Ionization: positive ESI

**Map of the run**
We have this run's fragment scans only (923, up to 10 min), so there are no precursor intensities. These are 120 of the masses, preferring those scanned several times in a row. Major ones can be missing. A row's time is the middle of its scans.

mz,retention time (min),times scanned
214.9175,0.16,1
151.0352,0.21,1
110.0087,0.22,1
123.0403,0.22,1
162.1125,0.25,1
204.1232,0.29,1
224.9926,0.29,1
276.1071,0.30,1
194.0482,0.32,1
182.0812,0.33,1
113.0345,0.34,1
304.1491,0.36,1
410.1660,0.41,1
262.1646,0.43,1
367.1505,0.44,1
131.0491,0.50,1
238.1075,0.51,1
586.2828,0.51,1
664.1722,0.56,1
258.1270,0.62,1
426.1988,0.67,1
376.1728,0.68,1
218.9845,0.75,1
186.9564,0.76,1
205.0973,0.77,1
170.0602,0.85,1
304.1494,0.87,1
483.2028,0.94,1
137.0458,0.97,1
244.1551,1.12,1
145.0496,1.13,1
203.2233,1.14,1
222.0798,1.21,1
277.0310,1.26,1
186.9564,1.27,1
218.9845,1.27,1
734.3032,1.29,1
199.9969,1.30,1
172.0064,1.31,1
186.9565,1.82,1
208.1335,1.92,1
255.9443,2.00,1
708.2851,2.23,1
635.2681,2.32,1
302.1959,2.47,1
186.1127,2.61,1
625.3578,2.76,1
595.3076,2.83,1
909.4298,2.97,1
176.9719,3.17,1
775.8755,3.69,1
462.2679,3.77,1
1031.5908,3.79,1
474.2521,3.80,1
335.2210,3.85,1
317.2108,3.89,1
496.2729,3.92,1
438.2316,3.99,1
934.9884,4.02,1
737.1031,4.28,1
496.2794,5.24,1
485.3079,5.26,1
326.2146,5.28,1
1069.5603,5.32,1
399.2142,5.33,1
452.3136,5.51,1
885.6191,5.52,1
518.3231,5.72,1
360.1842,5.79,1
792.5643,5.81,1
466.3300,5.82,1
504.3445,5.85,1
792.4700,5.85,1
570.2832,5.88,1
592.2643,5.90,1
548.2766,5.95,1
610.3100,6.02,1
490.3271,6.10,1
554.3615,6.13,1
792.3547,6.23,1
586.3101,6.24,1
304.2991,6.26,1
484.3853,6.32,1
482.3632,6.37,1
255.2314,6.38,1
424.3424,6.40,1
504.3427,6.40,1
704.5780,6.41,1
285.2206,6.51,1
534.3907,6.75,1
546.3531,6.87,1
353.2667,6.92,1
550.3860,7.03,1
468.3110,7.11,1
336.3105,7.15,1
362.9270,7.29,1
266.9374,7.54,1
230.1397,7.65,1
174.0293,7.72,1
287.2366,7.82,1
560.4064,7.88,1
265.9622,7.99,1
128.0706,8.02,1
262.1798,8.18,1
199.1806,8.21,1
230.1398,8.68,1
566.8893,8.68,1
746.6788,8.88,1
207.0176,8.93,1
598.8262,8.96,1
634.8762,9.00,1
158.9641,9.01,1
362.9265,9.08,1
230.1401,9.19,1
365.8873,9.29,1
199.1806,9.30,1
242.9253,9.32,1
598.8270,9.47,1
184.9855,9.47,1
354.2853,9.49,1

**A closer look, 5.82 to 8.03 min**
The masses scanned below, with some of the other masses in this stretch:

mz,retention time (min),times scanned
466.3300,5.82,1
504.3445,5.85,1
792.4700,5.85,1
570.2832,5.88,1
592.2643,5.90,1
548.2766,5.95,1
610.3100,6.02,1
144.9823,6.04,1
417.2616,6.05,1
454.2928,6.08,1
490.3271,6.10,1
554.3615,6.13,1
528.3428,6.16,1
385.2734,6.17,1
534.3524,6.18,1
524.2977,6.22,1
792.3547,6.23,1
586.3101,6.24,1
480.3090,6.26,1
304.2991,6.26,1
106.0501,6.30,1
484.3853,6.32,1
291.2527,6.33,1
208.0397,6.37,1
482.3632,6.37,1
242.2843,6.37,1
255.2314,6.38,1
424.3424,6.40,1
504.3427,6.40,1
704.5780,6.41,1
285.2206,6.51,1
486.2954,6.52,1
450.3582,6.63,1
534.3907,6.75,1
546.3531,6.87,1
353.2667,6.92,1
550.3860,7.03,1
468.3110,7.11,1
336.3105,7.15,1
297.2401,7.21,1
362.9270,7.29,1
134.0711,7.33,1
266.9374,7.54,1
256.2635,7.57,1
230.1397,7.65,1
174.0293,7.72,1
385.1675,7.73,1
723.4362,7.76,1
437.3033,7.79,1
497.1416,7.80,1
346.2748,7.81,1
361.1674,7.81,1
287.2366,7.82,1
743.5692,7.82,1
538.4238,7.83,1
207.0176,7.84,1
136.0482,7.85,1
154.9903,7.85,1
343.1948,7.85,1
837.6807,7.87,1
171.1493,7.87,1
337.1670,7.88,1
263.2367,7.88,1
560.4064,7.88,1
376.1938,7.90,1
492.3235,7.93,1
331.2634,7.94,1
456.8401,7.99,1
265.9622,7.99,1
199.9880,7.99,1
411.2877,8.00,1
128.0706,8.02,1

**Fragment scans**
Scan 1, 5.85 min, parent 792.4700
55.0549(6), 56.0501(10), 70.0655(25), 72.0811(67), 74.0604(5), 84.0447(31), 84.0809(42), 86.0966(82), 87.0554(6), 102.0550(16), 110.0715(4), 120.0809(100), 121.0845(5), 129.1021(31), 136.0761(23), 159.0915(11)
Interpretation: By mass alone: 120.0809 C8H10N+, 86.0966 C5H12N+, 84.0809 C5H10N+, 84.0447 C4H6NO+, 72.0811 C4H10N+. Commonly read as 120.0809 (phenylalanine immonium), 86.0966 (leucine or isoleucine immonium), 84.0809 (lysine or pipecolate immonium), though other structures fit.

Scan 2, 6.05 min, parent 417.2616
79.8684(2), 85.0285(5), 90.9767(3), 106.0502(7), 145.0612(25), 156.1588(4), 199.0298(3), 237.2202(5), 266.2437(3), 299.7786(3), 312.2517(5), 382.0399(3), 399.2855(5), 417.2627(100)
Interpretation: By mass alone: 145.0612 C5H9N2O3+, 106.0502 C3H8NO3+, 85.0285 C4H5O2+.

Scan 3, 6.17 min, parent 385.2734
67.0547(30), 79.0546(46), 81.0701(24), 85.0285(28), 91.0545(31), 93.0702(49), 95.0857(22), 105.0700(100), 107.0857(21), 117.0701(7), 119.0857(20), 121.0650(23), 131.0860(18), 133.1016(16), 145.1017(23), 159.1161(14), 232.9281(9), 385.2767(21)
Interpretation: Ion formula C25H37O3+; adduct and structure open. Confidence 1.00.

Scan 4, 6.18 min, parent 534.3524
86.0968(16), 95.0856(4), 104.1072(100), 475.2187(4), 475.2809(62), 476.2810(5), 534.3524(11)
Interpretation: C25H54NNaO7P+; most likely C25H54NO7P as [M+Na]+. No structure assigned. Confidence 0.97. Class: Glycerophospholipids.

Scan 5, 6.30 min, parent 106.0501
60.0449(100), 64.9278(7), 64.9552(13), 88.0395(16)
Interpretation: Tentatively SERINE, NC(CO)C(=O)O or a related isomer (C3H7NO3, [M+H]+). Confidence 0.63. Class: Carboxylic acids and derivatives.
Ranked candidates for C3H7NO3 [M+H]+: SERINE, NC(CO)C(=O)O (0.41); not listed (0.59)

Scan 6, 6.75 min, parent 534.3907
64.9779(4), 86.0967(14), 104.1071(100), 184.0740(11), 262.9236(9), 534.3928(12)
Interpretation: Ion formula C28H57NO6P+; adduct and structure open. Confidence 0.99. Class: Glycerophospholipids.

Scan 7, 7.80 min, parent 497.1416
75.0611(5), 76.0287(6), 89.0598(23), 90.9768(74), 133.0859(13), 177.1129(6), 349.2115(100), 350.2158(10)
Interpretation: By mass alone: 133.0859 C6H13O3+, 89.0598 C4H9O2+. Commonly read as 89.0598 (polyethylene glycol unit), though other structures fit.

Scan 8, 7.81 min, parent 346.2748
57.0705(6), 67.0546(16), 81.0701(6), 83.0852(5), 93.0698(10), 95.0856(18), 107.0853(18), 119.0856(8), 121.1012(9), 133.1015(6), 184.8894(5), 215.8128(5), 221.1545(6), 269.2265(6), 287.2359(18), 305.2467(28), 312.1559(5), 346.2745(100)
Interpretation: Ion formula C22H36NO2+; adduct and structure open. Confidence 0.96.

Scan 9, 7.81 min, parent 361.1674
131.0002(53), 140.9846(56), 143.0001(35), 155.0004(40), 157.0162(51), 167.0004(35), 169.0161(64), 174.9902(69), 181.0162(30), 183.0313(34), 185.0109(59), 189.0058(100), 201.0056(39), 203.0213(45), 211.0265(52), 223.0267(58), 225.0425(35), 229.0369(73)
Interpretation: Likely metal adduct ion. Confidence 0.87.

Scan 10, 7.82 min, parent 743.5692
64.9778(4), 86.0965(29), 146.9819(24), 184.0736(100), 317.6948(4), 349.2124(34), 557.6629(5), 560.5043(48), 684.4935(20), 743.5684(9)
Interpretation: Ion formula C39H81N2NaO7P+; adduct and structure open. Confidence 0.95.

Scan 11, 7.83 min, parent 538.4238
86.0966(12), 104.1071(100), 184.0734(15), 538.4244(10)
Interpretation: C28H61NO6P+; most likely C28H60NO6P as [M+H]+. No structure assigned. Confidence 0.86. Class: Glycerophospholipids.

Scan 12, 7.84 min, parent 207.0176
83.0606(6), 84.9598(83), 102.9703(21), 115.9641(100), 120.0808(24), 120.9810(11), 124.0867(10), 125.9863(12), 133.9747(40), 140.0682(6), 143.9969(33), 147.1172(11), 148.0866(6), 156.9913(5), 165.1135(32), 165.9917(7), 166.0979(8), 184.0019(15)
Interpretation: Likely inorganic or metal-containing ion. Confidence 0.80.

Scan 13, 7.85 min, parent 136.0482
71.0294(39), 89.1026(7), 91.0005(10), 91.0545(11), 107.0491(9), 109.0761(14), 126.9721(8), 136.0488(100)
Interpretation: Unknown.

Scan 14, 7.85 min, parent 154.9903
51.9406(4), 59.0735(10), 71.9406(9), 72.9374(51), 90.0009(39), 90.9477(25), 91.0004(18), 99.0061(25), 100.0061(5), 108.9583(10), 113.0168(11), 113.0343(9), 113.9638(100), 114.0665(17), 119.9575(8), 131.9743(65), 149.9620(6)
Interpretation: Likely iron adduct ion: FeC4H7N2O+. Confidence 0.93.

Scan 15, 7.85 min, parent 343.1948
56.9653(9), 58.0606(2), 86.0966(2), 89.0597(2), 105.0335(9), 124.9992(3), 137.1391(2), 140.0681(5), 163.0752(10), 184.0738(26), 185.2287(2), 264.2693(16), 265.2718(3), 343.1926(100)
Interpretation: By mass alone: 89.0597 C4H9O2+, 86.0966 C5H12N+.

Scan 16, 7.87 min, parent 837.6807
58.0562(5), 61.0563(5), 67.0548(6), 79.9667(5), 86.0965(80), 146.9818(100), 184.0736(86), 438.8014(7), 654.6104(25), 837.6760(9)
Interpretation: A weak lead: SM 42:1;O2, C47H95N2O6P, [M+Na]+. Confidence 0.64.

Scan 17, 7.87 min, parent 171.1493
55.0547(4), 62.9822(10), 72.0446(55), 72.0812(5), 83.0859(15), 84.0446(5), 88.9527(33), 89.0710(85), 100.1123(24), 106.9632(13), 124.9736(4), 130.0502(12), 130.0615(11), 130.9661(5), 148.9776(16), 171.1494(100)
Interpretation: C9H19N2O+; most likely C9H18N2O as [M+H]+. No structure assigned. Confidence 0.87.
Ranked candidates for C9H18N2O [M+H]+: 3-Cyclohexyl-1,1-dimethylurea, CN(C)C(=O)NC1CCCCC1 (0.32); 1-Cyclohexyl-3-ethylurea, CCNC(=O)NC1CCCCC1 (0.04); not listed (0.64)

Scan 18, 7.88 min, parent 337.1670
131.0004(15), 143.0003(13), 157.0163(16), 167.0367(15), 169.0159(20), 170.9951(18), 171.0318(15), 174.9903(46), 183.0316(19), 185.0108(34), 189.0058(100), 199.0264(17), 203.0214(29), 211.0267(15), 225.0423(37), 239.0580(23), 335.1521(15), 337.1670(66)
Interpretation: Likely metal adduct ion. Confidence 0.88.

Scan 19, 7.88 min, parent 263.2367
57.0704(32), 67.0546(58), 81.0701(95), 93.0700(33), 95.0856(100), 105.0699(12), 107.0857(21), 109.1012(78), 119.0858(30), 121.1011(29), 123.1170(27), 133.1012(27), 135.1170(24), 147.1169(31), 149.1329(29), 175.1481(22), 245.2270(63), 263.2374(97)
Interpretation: Ion formula C18H31O+; adduct and structure open. Confidence 1.00. Class: Fatty Acyls.

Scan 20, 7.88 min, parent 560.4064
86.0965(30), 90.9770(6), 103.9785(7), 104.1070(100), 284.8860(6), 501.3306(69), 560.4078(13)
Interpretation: Comes out with scan 11, and the two masses fit one molecule, C28H60NO6P, as [M+H]+ there and [M+Na]+ here. Probably LPC O-20:0, C28H60NO6P, as [M+Na]+. Confidence 0.77.

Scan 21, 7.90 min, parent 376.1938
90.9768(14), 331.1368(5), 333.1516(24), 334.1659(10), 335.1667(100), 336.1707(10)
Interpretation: Ranked ion formulas (unconfirmed): C21H30NO3S+ 0.24.

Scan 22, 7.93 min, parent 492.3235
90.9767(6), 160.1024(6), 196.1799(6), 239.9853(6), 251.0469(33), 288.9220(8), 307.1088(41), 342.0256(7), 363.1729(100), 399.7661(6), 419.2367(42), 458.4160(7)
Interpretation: [M+NH4]+ of C28H43O4P; best candidate, uncertain: bis(2,4-ditert-butylphenyl) hydrogen phosphate, CC(C)(C)c1ccc(OP(=O)(O)Oc2ccc(C(C)(C)C)cc2C(C)(C)C)c(C(C)(C)C)c1. Confidence 0.62. Class: Organic phosphoric acids and derivatives.
Ranked candidates for C28H43O4P [M+NH4]+: bis(2,4-ditert-butylphenyl) hydrogen phosphate, CC(C)(C)c1ccc(OP(=O)(O)Oc2ccc(C(C)(C)C)cc2C(C)(C)C)c(C(C)(C)C)c1 (0.62); bis(2,6-ditert-butylphenyl) hydrogen phosphate, CC(C)(C)c1cccc(C(C)(C)C)c1OP(=O)(O)Oc1c(C(C)(C)C)cccc1C(C)(C)C (0.04); bis(3,5-ditert-butylphenyl) hydrogen phosphate, CC(C)(C)c1cc(OP(=O)(O)Oc2cc(C(C)(C)C)cc(C(C)(C)C)c2)cc(C(C)(C)C)c1 (0.03); not listed (0.31)

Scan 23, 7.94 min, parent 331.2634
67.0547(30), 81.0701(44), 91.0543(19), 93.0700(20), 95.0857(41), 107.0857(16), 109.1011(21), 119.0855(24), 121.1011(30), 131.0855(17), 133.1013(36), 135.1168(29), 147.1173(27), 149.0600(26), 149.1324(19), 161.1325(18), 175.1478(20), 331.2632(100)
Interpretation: A weak lead: FA 22:4;O, C22H36O3, [M+H-H2O]+. Confidence 0.82.

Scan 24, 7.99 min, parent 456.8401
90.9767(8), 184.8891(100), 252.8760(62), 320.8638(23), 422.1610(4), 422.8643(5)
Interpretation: Likely inorganic or metal-containing ion. Confidence 0.80.

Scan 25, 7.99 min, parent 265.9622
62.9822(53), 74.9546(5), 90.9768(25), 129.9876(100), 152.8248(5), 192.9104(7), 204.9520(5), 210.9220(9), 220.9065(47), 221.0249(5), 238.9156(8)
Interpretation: Likely inorganic or metal-containing ion. Confidence 0.80.

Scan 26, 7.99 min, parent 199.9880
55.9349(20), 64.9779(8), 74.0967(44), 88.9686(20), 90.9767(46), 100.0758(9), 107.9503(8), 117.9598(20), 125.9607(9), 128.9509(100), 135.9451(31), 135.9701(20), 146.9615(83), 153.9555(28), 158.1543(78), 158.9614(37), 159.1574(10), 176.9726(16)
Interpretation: Likely inorganic or metal-containing ion. Confidence 0.80.

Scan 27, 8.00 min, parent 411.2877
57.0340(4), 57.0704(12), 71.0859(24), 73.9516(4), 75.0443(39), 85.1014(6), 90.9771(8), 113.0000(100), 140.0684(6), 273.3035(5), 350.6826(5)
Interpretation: Tentatively mlpa(O-16:0), CCCCCCCCCCCCCCCCOCC(O)COP(=O)(O)OC or a related isomer (C20H43O6P, [M+H]+). Confidence 0.63. Class: Glycerophospholipids.

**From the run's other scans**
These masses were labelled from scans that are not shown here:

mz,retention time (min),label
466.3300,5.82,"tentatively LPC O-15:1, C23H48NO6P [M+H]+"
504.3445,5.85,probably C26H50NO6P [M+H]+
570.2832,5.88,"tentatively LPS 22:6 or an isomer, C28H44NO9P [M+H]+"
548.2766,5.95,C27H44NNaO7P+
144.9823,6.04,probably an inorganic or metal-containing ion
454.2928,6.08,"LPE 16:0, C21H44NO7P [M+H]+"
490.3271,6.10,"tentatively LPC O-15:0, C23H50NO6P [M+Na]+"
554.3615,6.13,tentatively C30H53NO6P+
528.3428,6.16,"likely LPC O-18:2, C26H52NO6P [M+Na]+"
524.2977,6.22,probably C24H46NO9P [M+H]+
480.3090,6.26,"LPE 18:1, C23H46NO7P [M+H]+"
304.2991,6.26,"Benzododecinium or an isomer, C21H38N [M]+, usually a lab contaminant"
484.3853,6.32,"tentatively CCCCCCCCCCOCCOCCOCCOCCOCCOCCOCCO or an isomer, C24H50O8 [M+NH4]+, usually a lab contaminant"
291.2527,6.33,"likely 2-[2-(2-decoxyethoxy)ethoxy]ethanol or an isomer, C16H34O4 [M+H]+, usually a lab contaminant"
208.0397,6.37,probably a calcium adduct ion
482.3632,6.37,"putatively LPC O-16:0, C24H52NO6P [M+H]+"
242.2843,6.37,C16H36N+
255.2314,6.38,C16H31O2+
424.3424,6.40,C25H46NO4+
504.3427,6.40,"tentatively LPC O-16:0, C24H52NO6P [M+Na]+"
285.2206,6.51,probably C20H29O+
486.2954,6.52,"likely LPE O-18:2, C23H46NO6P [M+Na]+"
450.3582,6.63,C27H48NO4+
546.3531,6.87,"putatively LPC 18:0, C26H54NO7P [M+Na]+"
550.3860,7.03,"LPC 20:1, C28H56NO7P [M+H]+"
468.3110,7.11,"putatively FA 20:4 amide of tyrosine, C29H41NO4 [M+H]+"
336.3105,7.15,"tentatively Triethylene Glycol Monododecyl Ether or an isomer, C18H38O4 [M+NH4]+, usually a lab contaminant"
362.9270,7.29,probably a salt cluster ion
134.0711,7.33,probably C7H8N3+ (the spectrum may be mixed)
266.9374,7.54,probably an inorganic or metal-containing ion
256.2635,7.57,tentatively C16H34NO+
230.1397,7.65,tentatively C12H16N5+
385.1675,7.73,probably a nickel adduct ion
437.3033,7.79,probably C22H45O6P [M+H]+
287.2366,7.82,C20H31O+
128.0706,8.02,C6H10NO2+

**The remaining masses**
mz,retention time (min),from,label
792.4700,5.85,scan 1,unknown
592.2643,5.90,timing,probably [M+Na]+ of the molecule that gives 570.2832 (tentatively LPS 22:6 or an isomer)
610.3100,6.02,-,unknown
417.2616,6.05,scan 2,unknown
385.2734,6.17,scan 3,C25H37O3+
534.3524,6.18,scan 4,probably C25H54NO7P [M+Na]+
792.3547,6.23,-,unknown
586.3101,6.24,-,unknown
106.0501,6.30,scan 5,"tentatively SERINE or an isomer, C3H7NO3 [M+H]+"
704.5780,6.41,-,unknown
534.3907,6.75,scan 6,C28H57NO6P+
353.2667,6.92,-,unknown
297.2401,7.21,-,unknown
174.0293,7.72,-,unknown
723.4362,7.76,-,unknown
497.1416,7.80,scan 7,unknown
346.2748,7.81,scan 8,C22H36NO2+
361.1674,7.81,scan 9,probably a metal adduct ion
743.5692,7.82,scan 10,C39H81N2NaO7P+
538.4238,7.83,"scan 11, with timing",probably [M+H]+ of the molecule that gives 560.4064 (likely LPC O-20:0)
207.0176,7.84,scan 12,probably an inorganic or metal-containing ion
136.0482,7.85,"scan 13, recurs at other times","unknown (perhaps background, or a peak's tail)"
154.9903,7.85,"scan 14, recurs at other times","probably an iron adduct ion (perhaps background, or a peak's tail)"
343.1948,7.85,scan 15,unknown
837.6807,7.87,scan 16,"tentatively SM 42:1;O2, C47H95N2O6P [M+Na]+"
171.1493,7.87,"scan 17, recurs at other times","probably C9H18N2O [M+H]+ (perhaps background, or a peak's tail)"
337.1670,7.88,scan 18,probably a metal adduct ion
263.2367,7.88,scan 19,C18H31O+
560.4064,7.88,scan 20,"likely LPC O-20:0, C28H60NO6P [M+Na]+"
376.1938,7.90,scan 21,unknown
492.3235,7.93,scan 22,"tentatively bis(2,4-ditert-butylphenyl) hydrogen phosphate, C28H43O4P [M+NH4]+, usually a lab contaminant"
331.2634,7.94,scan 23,"tentatively FA 22:4;O, C22H36O3 [M+H-H2O]+"
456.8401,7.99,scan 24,probably an inorganic or metal-containing ion
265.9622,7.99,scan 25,probably an inorganic or metal-containing ion
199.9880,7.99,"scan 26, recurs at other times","probably an inorganic or metal-containing ion (perhaps background, or a peak's tail)"
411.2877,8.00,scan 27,"tentatively mlpa(O-16:0) or an isomer, C20H43O6P [M+H]+"

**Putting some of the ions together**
- At 5.88 min, 2 masses probably come from one molecule, tentatively LPS 22:6 or an isomer (C28H44NO9P): 570.2832 [M+H]+ and 592.2643 [M+Na]+.
- At 7.88 min, 2 masses probably come from one molecule, likely LPC O-20:0 (C28H60NO6P): 560.4064 [M+Na]+ and 538.4238 [M+H]+.